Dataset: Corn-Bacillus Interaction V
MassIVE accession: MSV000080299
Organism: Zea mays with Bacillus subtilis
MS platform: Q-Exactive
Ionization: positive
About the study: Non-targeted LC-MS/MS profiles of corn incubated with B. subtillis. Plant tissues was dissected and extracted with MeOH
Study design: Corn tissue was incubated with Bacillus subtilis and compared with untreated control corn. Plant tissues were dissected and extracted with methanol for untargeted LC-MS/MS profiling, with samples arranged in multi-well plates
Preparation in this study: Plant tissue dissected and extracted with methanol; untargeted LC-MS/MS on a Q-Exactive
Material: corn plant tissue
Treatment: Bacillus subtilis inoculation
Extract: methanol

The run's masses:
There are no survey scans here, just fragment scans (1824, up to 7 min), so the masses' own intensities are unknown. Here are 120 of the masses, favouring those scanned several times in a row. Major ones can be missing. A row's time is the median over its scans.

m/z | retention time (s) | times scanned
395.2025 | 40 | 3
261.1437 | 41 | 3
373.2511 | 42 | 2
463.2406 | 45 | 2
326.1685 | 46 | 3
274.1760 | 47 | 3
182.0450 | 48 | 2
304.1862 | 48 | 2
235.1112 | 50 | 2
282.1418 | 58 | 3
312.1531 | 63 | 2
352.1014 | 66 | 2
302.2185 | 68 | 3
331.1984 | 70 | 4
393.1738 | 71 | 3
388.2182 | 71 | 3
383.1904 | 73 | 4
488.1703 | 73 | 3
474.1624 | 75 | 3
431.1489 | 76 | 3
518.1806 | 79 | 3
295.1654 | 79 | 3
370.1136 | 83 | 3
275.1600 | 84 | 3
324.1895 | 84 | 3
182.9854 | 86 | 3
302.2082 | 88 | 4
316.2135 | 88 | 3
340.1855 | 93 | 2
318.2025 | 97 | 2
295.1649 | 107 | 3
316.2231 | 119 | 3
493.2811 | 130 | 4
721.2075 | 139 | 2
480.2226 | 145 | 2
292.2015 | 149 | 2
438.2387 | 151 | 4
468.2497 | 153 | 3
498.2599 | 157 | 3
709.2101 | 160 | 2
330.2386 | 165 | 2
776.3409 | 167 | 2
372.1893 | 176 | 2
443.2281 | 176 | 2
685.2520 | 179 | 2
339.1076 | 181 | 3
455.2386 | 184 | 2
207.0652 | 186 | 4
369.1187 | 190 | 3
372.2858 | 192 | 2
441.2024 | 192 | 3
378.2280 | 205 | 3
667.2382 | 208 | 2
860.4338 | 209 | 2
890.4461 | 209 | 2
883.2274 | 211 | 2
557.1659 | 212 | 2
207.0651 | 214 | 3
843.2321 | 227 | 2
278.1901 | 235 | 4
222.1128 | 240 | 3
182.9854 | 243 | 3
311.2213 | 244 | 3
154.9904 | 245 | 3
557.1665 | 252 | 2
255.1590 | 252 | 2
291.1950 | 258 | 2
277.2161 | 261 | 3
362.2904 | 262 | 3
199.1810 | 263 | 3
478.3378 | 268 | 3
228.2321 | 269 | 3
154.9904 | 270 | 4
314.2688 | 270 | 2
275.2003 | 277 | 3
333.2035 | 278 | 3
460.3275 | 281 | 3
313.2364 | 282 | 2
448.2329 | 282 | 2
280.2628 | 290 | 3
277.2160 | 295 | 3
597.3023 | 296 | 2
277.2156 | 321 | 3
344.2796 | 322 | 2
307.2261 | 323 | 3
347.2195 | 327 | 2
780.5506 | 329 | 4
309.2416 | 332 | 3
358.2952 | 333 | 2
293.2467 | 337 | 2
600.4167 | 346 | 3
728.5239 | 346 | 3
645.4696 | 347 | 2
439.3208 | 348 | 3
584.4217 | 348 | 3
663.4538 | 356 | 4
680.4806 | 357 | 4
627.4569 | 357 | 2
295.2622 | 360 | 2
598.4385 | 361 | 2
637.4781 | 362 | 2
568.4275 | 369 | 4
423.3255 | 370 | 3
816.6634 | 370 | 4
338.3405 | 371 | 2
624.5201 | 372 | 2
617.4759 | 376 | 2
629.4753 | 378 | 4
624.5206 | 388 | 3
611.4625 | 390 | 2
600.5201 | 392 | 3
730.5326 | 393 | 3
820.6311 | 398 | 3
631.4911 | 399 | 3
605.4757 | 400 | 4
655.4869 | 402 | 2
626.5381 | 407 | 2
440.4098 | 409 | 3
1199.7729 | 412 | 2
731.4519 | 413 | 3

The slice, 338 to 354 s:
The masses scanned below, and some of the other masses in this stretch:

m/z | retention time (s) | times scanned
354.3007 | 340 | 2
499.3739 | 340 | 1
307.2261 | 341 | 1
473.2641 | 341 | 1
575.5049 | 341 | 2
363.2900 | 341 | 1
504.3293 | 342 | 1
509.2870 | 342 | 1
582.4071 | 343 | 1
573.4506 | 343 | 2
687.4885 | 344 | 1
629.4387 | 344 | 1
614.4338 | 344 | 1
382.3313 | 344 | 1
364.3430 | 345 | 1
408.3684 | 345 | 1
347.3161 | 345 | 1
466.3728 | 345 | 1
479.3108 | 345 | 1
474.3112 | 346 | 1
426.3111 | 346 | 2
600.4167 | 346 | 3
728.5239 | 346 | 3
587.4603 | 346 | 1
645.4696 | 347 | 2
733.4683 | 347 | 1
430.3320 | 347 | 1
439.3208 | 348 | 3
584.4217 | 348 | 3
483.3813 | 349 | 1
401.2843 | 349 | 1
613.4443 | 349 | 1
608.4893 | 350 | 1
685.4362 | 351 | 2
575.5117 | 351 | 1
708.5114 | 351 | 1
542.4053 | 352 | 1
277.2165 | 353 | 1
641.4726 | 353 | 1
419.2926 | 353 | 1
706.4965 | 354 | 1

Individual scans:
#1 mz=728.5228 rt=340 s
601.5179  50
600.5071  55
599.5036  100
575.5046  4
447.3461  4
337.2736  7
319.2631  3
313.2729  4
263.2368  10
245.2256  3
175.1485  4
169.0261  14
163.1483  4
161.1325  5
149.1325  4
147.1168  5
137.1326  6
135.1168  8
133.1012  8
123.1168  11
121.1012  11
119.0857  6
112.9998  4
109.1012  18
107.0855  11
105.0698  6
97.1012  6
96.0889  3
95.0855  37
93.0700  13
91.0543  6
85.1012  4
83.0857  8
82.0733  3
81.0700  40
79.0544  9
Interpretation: Likely CCCCCC=CCC=CCCCCCCCC(=O)OCC(COP(=O)(O)OC)OC(=O)CCCCCCCC=CCC=CCCCCC or a close isomer (C40H71O8P, [M+NH4]+).
Peak formulas, by exact mass:
79.0544: C6H7+
81.0700: C6H9+
83.0857: C6H11+
91.0543: C7H7+
93.0700: C7H9+
95.0855: C7H11+
97.1012: C7H13+
105.0698: C8H9+
107.0855: C8H11+
109.1012: C8H13+
112.9998: CH6O4P+
119.0857: C9H11+
121.1012: C9H13+
123.1168: C9H15+
133.1012: C10H13+
135.1168: C10H15+
137.1326: C10H17+
147.1168: C11H15+
149.1325: C11H17+
161.1325: C12H17+
169.0261: C4H10O5P+
175.1485: C13H19+
263.2368: C18H31O+
313.2729: C19H37O3+
337.2736: C21H37O3+
447.3461: C28H47O4+
599.5036: C39H67O4+
601.5179: C39H69O4+

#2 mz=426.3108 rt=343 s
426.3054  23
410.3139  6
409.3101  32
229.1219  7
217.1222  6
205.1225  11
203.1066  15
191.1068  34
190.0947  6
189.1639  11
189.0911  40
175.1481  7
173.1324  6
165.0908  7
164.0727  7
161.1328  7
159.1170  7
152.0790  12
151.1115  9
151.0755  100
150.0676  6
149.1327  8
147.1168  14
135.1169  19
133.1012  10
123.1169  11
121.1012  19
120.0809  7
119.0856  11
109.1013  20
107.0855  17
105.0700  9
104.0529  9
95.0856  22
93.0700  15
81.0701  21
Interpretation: Small ions: 173.1324 C13H17+, 161.1328 C12H17+, 159.1170 C12H15+, 149.1327 C11H17+, 147.1168 C11H15+, 135.1169 C10H15+, 133.1012 C10H13+, 123.1169 C9H15+, 121.1012 C9H13+, 120.0809 C8H10N+, 119.0856 C9H11+, 109.1013 C8H13+, 107.0855 C8H11+, 105.0700 C8H9+, 95.0856 C7H11+, 93.0700 C7H9+, 81.0701 C6H9+. Tentative formulas, best first: C26H40N3O2+, score 0.13.

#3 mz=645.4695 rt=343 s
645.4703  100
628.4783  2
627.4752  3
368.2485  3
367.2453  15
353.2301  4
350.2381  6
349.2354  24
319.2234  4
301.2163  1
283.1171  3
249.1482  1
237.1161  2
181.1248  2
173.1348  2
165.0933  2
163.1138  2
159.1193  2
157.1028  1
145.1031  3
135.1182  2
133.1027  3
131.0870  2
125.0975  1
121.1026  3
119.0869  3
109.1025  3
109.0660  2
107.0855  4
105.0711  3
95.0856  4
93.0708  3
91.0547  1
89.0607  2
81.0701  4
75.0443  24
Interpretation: Likely formula C37H66O7 ([M+Na]+, ion C37H66NaO7+).
Peak formulas, by exact mass:
75.0443: C3H7O2+
81.0701: C6H9+
91.0547: C7H7+
93.0708: C7H9+
95.0856: C7H11+
107.0855: C8H11+
249.1482: C15H21O3+
301.2163: C20H29O2+
319.2234: C18H32NaO3+
645.4703: C37H66NaO7+ precursor

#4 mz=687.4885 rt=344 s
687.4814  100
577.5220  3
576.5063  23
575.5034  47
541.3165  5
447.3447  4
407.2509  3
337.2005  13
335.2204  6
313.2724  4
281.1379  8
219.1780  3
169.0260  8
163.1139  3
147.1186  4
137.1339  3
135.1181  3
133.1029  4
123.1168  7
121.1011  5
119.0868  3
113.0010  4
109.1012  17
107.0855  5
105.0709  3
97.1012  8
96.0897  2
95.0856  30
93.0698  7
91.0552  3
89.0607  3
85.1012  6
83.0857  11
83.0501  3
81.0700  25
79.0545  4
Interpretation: Small ions: 123.1168 C9H15+, 121.1011 C9H13+, 109.1012 C8H13+, 107.0855 C8H11+, 105.0709 C8H9+, 97.1012 C7H13+, 95.0856 C7H11+, 93.0698 C7H9+, 91.0552 C7H7+, 89.0607 C4H9O2+, 85.1012 C6H13+, 83.0857 C6H11+, 83.0501 C5H7O+, 81.0700 C6H9+, 79.0545 C6H7+.

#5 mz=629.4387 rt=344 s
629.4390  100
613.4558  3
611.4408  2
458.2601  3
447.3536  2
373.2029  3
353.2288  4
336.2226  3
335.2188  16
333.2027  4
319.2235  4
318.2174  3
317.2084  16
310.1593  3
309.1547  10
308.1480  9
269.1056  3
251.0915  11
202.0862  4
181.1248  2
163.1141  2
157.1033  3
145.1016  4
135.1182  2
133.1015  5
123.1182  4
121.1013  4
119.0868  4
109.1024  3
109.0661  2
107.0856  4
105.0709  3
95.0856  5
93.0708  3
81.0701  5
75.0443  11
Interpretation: Likely formula C36H62O7 ([M+Na]+, ion C36H62NaO7+). Class: Fatty Acyls. A better scan would help confirm this.
Peak formulas, by exact mass:
75.0443: C3H7O2+
81.0701: C6H9+
93.0708: C7H9+
95.0856: C7H11+
105.0709: C8H9+
107.0856: C8H11+
121.1013: C9H13+
133.1015: C10H13+
145.1016: C11H13+
251.0915: C13H15O5+
317.2084: C18H30NaO3+
319.2235: C18H32NaO3+
333.2027: C18H30NaO4+
335.2188: C18H32NaO4+
353.2288: C18H34NaO5+
629.4390: C36H62NaO7+ precursor

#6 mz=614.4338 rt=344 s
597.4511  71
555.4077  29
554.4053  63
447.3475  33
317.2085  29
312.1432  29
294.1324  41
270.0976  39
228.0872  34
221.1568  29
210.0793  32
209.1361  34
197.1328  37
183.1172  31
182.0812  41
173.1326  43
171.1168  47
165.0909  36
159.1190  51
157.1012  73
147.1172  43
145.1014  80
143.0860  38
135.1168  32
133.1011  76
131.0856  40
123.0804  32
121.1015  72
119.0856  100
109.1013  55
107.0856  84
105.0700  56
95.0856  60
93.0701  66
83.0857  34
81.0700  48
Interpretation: Small ions: 173.1326 C13H17+, 171.1168 C13H15+, 157.1012 C12H13+, 147.1172 C11H15+, 145.1014 C11H13+, 143.0860 C11H11+, 135.1168 C10H15+, 133.1011 C10H13+, 131.0856 C10H11+, 121.1015 C9H13+, 119.0856 C9H11+, 109.1013 C8H13+, 107.0856 C8H11+, 105.0700 C8H9+, 95.0856 C7H11+, 93.0701 C7H9+, 83.0857 C6H11+, 81.0700 C6H9+.

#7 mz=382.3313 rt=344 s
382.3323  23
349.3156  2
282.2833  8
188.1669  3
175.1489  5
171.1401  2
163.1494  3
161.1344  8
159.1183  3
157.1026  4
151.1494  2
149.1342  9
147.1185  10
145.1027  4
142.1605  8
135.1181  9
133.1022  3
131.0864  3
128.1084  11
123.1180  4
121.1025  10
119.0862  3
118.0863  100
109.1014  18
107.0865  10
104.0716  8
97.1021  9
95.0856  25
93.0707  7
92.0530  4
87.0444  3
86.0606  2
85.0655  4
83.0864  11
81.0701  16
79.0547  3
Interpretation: A weak lead: FA 18:1 amide of norvaline, C23H43NO3, [M+H]+.
Peak formulas, by exact mass:
81.0701: C6H9+
83.0864: C6H11+
93.0707: C7H9+
95.0856: C7H11+
97.1021: C7H13+
104.0716: C4H10NO2+
107.0865: C8H11+
109.1014: C8H13+
118.0863: C5H12NO2+
175.1489: C13H19+
382.3323: C23H44NO3+ precursor

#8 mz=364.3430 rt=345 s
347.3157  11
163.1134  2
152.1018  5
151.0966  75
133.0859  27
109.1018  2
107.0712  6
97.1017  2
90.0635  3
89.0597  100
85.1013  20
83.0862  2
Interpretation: Tentatively 2-[2-(2-tetradecoxyethoxy)ethoxy]ethanol, CCCCCCCCCCCCCCOCCOCCOCCO or a related isomer (C20H42O4, [M+NH4]+). Class: Organooxygen compounds.
Peak formulas, by exact mass:
85.1013: C6H13+
107.0712: C4H11O3+
151.0966: C6H15O4+
347.3157: C20H43O4+ (loss of NH3)

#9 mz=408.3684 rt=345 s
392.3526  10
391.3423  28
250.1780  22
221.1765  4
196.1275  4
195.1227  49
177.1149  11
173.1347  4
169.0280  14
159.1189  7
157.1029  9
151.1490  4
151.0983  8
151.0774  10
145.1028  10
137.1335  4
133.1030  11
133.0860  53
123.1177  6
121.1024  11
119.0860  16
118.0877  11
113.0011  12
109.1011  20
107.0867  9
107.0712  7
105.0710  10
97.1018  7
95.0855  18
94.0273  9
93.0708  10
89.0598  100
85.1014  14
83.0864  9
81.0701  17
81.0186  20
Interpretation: Tentatively 2-[2-[2-(2-tetradecoxyethoxy)ethoxy]ethoxy]ethanol, CCCCCCCCCCCCCCOCCOCCOCCOCCO or a related isomer (C22H46O5, [M+NH4]+). Class: Organooxygen compounds.
Peak formulas, by exact mass:
81.0701: C6H9+
83.0864: C6H11+
85.1014: C6H13+
93.0708: C7H9+
95.0855: C7H11+
97.1018: C7H13+
105.0710: C8H9+
107.0712: C4H11O3+
107.0867: C8H11+
109.1011: C8H13+
119.0860: C9H11+
123.1177: C9H15+
137.1335: C10H17+
151.1490: C11H19+
195.1227: C8H19O5+
391.3423: C22H47O5+ (loss of NH3)

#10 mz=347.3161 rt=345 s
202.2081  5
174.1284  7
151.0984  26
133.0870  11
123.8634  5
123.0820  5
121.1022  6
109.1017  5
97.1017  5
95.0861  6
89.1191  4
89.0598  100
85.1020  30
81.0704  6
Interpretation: Comes out with scan 8, and the two masses fit one molecule, C20H42O4, as [M+NH4]+ there and [M+H]+ here. Likely 2-[2-(2-tetradecoxyethoxy)ethoxy]ethanol, CCCCCCCCCCCCCCOCCOCCOCCO or a close isomer (C20H42O4, [M+H]+). Class: Organooxygen compounds.
Peak formulas, by exact mass:
81.0704: C6H9+
85.1020: C6H13+
95.0861: C7H11+
97.1017: C7H13+
109.1017: C8H13+
121.1022: C9H13+

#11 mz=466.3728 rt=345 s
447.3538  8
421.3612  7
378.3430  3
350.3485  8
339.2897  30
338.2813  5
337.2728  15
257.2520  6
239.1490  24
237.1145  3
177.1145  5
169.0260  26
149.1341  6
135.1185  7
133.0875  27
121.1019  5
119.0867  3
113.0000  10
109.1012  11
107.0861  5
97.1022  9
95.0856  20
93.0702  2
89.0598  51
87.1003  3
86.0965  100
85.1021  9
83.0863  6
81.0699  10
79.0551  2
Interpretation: Ion formula C24H52NO7+; adduct and structure open. A better scan would help confirm this.
Peak formulas, by exact mass:
81.0699: C6H9+
83.0863: C6H11+
85.1021: C6H13+
95.0856: C7H11+
97.1022: C7H13+
107.0861: C8H11+
109.1012: C8H13+
121.1019: C9H13+
239.1490: C10H23O6+
337.2728: C21H37O3+
339.2897: C21H39O3+

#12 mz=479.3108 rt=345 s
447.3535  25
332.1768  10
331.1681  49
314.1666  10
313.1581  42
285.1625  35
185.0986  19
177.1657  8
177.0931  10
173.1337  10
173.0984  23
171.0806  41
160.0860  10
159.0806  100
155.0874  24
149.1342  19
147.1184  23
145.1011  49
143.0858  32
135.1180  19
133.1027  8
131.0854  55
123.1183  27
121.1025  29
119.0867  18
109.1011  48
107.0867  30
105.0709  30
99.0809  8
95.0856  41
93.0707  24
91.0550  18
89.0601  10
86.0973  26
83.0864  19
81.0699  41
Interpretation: Small ions: 173.1337 C13H17+, 145.1011 C11H13+, 143.0858 C11H11+, 131.0854 C10H11+, 119.0867 C9H11+, 109.1011 C8H13+, 107.0867 C8H11+, 105.0709 C8H9+, 99.0809 C6H11O+, 95.0856 C7H11+, 93.0707 C7H9+, 91.0550 C7H7+, 89.0601 C4H9O2+, 86.0973 C5H12N+, 83.0864 C6H11+, 81.0699 C6H9+.

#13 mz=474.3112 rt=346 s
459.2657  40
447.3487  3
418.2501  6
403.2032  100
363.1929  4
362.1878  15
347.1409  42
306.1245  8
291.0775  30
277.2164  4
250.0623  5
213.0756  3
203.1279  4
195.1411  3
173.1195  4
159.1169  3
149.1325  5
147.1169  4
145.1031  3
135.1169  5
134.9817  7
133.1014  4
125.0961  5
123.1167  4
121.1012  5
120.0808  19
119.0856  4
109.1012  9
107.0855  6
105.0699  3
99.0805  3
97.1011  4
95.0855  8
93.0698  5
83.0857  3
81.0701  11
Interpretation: Tentative composition C28H45NO3P+. A better scan would help confirm this. Some main peaks are unassigned, so the spectrum may be mixed.

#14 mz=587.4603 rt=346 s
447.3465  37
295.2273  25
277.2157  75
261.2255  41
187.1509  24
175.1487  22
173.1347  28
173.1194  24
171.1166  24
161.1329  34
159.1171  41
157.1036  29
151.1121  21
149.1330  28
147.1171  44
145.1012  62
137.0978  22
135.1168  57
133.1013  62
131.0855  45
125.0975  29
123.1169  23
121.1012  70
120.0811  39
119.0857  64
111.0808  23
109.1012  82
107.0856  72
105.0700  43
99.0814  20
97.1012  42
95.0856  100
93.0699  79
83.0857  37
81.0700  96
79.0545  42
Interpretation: Small ions: 171.1166 C13H15+, 161.1329 C12H17+, 159.1171 C12H15+, 149.1330 C11H17+, 147.1171 C11H15+, 145.1012 C11H13+, 135.1168 C10H15+, 133.1013 C10H13+, 131.0855 C10H11+, 123.1169 C9H15+, 121.1012 C9H13+, 120.0811 C8H10N+, 119.0857 C9H11+, 109.1012 C8H13+, 107.0856 C8H11+, 105.0700 C8H9+, 99.0814 C6H11O+, 97.1012 C7H13+, 95.0856 C7H11+, 93.0699 C7H9+, 83.0857 C6H11+, 81.0700 C6H9+, 79.0545 C6H7+. Tentative formulas, best first: C32H63N2O7+, score 0.09.

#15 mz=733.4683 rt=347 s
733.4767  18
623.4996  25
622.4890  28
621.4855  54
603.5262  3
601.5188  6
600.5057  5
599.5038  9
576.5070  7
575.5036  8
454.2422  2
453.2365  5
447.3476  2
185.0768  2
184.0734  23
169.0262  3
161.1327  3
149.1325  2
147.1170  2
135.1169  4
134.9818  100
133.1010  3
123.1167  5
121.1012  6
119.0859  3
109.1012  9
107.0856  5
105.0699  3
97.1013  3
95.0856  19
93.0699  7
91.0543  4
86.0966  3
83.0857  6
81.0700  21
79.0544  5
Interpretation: Small ions: 121.1012 C9H13+, 109.1012 C8H13+, 107.0856 C8H11+, 95.0856 C7H11+, 93.0699 C7H9+, 83.0857 C6H11+, 81.0700 C6H9+, 79.0544 C6H7+.

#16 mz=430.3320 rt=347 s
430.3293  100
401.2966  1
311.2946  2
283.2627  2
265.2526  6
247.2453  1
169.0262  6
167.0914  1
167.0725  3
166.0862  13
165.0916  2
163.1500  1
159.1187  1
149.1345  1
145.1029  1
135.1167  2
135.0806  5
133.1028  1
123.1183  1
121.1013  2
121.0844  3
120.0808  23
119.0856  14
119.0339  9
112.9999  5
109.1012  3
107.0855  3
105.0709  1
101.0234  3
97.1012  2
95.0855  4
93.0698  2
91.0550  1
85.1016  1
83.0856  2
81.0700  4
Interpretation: A weak lead: FA 18:1 amide of phenylalanine, C27H43NO3, [M+H]+.
Peak formulas, by exact mass:
81.0700: C6H9+
83.0856: C6H11+
91.0550: C7H7+
93.0698: C7H9+
95.0855: C7H11+
97.1012: C7H13+
101.0234: C4H5O3+
105.0709: C8H9+
107.0855: C8H11+
109.1012: C8H13+
119.0856: C9H11+
120.0808: C8H10N+
121.1013: C9H13+
135.0806: C9H11O+
135.1167: C10H15+
165.0916: C10H13O2+
166.0862: C9H12NO2+
167.0725: C12H9N+•
265.2526: C18H33O+
283.2627: C18H35O2+
311.2946: C20H39O2+
430.3293: C27H44NO3+ precursor

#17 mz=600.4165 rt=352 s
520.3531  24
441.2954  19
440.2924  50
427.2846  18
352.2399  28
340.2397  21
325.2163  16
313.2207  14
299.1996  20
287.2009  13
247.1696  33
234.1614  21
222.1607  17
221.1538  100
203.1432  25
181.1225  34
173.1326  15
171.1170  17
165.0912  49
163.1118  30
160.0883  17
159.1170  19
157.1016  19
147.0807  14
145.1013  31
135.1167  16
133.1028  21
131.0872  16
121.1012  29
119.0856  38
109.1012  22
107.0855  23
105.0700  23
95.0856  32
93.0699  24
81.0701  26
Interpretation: Small ions: 173.1326 C13H17+, 171.1170 C13H15+, 159.1170 C12H15+, 157.1016 C12H13+, 145.1013 C11H13+, 135.1167 C10H15+, 121.1012 C9H13+, 119.0856 C9H11+, 109.1012 C8H13+, 107.0855 C8H11+, 105.0700 C8H9+, 95.0856 C7H11+, 93.0699 C7H9+, 81.0701 C6H9+.

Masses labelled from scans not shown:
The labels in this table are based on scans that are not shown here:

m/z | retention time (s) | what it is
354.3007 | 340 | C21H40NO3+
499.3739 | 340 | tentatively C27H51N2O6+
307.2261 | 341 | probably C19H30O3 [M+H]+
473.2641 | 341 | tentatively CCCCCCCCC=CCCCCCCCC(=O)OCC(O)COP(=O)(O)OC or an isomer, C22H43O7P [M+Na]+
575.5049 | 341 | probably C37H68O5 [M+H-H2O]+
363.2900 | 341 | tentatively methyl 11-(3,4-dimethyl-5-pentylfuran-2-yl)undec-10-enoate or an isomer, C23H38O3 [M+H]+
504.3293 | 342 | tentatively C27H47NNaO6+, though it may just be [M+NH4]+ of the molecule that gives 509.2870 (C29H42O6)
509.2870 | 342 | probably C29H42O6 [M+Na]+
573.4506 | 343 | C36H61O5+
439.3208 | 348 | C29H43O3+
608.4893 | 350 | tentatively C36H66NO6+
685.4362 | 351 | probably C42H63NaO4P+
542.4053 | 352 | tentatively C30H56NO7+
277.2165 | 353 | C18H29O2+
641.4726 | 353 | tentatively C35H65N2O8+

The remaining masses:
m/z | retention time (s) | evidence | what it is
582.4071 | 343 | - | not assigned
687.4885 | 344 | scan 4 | not assigned
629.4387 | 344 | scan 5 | probably C36H62O7 [M+Na]+
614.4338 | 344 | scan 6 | not assigned
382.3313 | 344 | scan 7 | tentatively FA 18:1 amide of norvaline, C23H43NO3 [M+H]+
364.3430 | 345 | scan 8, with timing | probably [M+NH4]+ of the molecule that gives 347.3161 (likely 2-[2-(2-tetradecoxyethoxy)ethoxy]ethanol or an isomer), usually a lab contaminant
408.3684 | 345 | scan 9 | tentatively 2-[2-[2-(2-tetradecoxyethoxy)ethoxy]ethoxy]ethanol or an isomer, C22H46O5 [M+NH4]+, usually a lab contaminant
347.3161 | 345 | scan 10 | likely 2-[2-(2-tetradecoxyethoxy)ethoxy]ethanol or an isomer, C20H42O4 [M+H]+, usually a lab contaminant
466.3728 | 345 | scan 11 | probably C24H52NO7+
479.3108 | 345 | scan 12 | not assigned
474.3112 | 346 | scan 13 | tentatively C28H45NO3P+ (the spectrum may be mixed)
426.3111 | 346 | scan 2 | not assigned
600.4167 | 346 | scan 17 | not assigned
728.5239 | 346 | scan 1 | likely CCCCCC=CCC=CCCCCCCCC(=O)OCC(COP(=O)(O)OC)OC(=O)CCCCCCCC=CCC=CCCCCC or an isomer, C40H71O8P [M+NH4]+
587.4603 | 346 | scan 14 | not assigned
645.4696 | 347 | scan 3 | probably C37H66O7 [M+Na]+
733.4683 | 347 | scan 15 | not assigned
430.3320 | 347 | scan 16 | tentatively FA 18:1 amide of phenylalanine, C27H43NO3 [M+H]+
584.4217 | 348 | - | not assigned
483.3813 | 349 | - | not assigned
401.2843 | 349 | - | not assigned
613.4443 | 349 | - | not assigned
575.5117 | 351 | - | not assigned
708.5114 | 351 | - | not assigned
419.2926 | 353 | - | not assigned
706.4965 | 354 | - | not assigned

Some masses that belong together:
- At 345 s, 2 masses probably come from one molecule, likely 2-[2-(2-tetradecoxyethoxy)ethoxy]ethanol or an isomer (C20H42O4), usually a lab contaminant: 347.3161 [M+H]+ and 364.3430 [M+NH4]+.